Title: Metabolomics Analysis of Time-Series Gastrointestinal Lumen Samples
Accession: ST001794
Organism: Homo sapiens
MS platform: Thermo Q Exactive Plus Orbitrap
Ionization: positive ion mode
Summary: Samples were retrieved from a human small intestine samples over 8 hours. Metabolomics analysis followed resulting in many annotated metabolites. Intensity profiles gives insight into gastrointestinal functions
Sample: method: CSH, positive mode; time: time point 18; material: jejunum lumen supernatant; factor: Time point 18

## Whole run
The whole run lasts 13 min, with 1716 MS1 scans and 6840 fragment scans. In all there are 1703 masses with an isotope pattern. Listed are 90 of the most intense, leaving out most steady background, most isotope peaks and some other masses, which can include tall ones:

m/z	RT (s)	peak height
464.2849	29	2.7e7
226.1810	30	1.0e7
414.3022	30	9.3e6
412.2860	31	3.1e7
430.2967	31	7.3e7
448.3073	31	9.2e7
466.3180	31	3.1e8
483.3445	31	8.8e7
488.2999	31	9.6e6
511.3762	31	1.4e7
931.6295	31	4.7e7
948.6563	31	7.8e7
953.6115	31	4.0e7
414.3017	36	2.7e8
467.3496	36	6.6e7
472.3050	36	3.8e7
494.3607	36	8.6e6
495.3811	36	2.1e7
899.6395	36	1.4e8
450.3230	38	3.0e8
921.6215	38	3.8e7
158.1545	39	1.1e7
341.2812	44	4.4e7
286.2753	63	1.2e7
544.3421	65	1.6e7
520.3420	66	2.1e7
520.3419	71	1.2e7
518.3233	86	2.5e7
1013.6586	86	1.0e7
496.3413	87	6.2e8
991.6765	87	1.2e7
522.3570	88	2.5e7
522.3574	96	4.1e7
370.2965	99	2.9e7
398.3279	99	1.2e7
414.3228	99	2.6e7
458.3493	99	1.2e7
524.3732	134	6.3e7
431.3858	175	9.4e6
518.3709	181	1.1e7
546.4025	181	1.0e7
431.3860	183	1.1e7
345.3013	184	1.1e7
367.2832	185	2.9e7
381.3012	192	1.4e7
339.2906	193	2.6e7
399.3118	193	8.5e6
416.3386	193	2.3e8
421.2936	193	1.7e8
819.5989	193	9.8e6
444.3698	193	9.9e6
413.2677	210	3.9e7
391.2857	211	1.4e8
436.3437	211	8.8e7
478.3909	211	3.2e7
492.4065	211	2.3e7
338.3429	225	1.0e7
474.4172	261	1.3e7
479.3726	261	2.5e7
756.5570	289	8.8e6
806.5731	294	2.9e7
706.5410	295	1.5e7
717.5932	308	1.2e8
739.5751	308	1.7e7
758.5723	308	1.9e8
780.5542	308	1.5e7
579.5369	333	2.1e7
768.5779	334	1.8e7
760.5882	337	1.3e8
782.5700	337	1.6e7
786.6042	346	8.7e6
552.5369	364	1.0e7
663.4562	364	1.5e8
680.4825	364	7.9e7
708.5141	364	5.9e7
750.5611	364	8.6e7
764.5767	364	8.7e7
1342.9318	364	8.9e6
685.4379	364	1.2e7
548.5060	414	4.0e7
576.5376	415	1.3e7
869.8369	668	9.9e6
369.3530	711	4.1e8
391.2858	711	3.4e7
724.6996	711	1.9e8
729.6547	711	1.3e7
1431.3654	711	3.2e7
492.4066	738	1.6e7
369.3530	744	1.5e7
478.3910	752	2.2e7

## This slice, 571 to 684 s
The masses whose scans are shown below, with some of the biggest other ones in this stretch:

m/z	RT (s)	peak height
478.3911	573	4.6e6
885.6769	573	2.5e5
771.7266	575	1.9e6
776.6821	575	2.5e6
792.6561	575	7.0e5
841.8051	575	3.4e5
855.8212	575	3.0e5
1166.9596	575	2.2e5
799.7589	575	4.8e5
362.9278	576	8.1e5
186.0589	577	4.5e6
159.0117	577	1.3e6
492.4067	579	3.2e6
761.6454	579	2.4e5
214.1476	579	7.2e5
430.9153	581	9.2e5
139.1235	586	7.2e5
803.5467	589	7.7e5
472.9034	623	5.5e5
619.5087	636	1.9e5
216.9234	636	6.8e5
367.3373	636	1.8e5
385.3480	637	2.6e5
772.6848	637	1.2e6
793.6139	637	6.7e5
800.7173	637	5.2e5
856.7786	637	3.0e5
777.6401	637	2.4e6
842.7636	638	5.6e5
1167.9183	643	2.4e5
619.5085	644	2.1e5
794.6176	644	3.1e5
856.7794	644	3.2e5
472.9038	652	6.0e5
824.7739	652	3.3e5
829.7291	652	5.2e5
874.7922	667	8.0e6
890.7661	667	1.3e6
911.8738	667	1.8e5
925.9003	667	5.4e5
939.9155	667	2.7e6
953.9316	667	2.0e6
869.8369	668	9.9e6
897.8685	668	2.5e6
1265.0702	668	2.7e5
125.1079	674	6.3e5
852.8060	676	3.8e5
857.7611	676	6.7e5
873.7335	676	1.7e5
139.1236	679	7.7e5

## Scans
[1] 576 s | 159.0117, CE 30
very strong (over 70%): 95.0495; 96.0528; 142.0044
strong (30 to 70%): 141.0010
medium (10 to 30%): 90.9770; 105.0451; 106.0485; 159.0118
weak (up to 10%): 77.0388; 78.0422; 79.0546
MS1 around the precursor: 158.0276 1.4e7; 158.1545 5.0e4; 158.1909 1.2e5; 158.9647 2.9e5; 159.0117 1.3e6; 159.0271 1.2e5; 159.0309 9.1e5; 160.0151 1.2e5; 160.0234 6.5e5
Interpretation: The ion is C6H7O3S+. Much of the strong signal is not assigned to this ion. The spectrum may be mixed.

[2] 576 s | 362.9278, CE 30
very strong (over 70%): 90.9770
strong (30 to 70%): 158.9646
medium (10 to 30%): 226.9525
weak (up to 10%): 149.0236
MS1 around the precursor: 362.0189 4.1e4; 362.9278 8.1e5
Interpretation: Likely salt cluster ion.

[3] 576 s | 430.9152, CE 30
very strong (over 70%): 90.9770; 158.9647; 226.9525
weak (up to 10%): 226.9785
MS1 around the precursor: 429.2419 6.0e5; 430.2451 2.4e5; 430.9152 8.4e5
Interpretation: Likely salt cluster ion.

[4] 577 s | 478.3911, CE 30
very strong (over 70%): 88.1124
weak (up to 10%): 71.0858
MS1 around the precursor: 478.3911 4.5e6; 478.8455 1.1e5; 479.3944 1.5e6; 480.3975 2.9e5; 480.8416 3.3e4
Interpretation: Best ion formula, uncertain: C29H52NO4+.
Assigned peaks: 88.1124: C5H14N+

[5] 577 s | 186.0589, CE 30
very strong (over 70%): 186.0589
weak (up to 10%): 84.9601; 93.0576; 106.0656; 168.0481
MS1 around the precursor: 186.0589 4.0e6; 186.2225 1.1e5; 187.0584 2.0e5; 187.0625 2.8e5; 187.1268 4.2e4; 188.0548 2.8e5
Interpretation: Best ion formula, uncertain: C8H12NO2S+. The call may need more than this one scan.
Assigned peaks: 186.0589: C8H12NO2S+ (precursor); 168.0481: C8H10NOS+ loss of H2O; 106.0656: C7H8N+ loss of CH4O2S; 93.0576: C6H7N+•

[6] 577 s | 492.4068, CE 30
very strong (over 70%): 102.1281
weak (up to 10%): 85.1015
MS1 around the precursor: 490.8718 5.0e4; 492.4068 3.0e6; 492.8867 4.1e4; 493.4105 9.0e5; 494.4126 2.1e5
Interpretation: Best ion formula, uncertain: C30H54NO4+.
Assigned peaks: 85.1015: C6H13+

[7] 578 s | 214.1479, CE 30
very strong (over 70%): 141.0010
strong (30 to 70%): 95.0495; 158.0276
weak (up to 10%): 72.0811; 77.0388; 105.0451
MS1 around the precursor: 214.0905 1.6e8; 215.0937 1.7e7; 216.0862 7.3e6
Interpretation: Unknown. The spectrum may be mixed.

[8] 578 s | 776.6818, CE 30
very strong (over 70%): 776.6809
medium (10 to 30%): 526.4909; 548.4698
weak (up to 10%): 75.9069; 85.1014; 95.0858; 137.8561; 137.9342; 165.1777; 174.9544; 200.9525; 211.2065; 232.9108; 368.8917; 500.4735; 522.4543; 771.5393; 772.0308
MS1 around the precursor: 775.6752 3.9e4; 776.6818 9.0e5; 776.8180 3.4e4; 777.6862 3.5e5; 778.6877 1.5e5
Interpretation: Small ions: 95.0858 C7H11+, 85.1014 C6H13+.

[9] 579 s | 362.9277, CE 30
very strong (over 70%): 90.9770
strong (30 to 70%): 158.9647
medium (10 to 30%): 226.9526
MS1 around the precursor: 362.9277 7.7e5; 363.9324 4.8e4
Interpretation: Likely salt cluster ion.

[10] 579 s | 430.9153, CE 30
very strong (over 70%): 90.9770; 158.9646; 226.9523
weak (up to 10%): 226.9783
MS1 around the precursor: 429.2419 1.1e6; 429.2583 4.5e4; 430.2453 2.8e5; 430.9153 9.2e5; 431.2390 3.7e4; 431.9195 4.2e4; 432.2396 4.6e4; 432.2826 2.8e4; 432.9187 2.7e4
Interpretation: Likely salt cluster ion.

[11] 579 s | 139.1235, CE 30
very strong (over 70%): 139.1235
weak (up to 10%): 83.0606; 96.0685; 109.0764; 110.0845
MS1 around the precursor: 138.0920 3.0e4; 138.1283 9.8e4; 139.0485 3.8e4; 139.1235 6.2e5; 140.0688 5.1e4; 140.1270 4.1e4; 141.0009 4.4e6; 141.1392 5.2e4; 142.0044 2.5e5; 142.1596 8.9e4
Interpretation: The ion is C8H15N2+.
Possible structures (probability): C4mim, CCCCn1cc[n+](C)c1 as [M]+, p=20%; 5-butan-2-yl-2-methyl-1H-imidazole, CCC(C)c1cnc(C)[nH]1 as [M+H]+, p=9%; 5-butan-2-yl-1-methylimidazole, CCC(C)c1cncn1C as [M+H]+, p=5%; not listed, p=66%
Assigned peaks: 139.1235: C8H15N2+ (precursor); 109.0764: C6H9N2+ loss of C2H6; 83.0606: C4H7N2+ loss of C4H8

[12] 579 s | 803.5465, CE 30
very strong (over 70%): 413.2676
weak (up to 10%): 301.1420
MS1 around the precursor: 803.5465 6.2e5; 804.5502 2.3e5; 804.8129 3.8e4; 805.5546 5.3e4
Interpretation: Best ion formula, uncertain: C48H76NaO8+.
Assigned peaks: 413.2676: C24H38NaO4+; 301.1420: C16H22NaO4+

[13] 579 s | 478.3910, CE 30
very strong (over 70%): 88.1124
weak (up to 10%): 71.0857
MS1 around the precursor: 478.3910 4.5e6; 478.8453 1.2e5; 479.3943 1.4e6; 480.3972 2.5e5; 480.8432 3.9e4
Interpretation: Best ion formula, uncertain: C29H52NO4+.
Assigned peaks: 88.1124: C5H14N+

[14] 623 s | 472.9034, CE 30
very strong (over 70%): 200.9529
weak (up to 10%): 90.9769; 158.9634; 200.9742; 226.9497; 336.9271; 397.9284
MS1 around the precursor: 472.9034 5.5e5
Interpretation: Likely inorganic or metal-containing ion.

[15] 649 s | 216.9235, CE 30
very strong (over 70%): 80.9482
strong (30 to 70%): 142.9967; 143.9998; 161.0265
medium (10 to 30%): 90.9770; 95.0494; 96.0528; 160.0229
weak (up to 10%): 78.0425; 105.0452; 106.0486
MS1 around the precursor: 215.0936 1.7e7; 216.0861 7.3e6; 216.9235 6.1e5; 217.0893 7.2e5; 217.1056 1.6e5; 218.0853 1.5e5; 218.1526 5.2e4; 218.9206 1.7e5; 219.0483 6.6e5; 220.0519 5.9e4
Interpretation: Probably not a sample metabolite as such: salt cluster ion, C2O2ClF3Na3+. The spectrum may be mixed.

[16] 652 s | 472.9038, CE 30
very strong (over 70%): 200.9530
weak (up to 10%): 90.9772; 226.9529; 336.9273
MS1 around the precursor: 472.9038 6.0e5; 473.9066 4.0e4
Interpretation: Likely inorganic or metal-containing ion. This scan alone may not settle the call.

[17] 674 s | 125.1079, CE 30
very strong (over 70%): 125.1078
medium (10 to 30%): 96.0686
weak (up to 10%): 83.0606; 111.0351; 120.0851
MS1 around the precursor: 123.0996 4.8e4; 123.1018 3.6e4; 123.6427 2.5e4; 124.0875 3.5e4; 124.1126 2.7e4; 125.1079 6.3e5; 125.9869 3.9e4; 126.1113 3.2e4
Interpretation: The ion is C7H13N2+.
Assigned peaks: 125.1078: C7H13N2+ (precursor); 83.0606: C4H7N2+ loss of C3H6

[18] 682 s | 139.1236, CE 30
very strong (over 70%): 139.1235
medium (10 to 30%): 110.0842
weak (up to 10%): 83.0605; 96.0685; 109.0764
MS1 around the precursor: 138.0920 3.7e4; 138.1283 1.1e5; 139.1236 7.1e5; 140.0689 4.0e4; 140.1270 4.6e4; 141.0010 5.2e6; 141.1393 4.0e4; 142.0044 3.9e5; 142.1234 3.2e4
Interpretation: The ion is C8H15N2+.
Possible structures (probability): C4mim, CCCCn1cc[n+](C)c1 as [M]+, p=20%; 5-butan-2-yl-2-methyl-1H-imidazole, CCC(C)c1cnc(C)[nH]1 as [M+H]+, p=9%; 5-butan-2-yl-1-methylimidazole, CCC(C)c1cncn1C as [M+H]+, p=5%; not listed, p=66%
Assigned peaks: 139.1235: C8H15N2+ (precursor); 109.0764: C6H9N2+ loss of C2H6; 83.0605: C4H7N2+ loss of C4H8

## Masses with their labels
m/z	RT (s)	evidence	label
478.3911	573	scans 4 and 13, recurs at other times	tentatively C29H52NO4+ (perhaps background, or a peak's tail)
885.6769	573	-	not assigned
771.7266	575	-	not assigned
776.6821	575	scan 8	not assigned
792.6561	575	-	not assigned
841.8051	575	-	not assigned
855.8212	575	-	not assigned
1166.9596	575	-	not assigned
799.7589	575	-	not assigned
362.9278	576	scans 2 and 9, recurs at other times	probably a salt cluster ion (perhaps background, or a peak's tail)
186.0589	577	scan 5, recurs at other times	tentatively C8H12NO2S+ (perhaps background, or a peak's tail)
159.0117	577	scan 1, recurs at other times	probably C6H7O3S+ (the spectrum may be mixed) (perhaps background, or a peak's tail)
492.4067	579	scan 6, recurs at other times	tentatively C30H54NO4+ (perhaps background, or a peak's tail)
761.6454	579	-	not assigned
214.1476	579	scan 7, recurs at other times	not assigned (perhaps background, or a peak's tail)
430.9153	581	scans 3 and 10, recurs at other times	probably a salt cluster ion (perhaps background, or a peak's tail)
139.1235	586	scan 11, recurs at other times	C8H15N2+ (perhaps background, or a peak's tail)
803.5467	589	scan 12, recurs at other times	tentatively C48H76NaO8+ (perhaps background, or a peak's tail)
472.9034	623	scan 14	probably an inorganic or metal-containing ion
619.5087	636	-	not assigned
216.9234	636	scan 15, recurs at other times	probably a salt cluster ion (perhaps background, or a peak's tail)
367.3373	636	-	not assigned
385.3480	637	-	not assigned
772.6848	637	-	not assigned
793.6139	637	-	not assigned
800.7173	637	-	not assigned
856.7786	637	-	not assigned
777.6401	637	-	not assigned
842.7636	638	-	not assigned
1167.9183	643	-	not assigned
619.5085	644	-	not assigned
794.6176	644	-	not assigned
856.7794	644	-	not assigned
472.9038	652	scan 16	probably an inorganic or metal-containing ion
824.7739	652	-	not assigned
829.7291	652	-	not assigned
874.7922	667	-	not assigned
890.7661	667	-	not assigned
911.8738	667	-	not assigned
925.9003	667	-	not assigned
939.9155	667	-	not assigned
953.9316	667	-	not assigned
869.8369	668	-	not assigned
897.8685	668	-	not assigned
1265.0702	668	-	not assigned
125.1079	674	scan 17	C7H13N2+
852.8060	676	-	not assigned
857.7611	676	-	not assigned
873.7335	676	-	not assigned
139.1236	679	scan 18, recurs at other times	C8H15N2+ (perhaps background, or a peak's tail)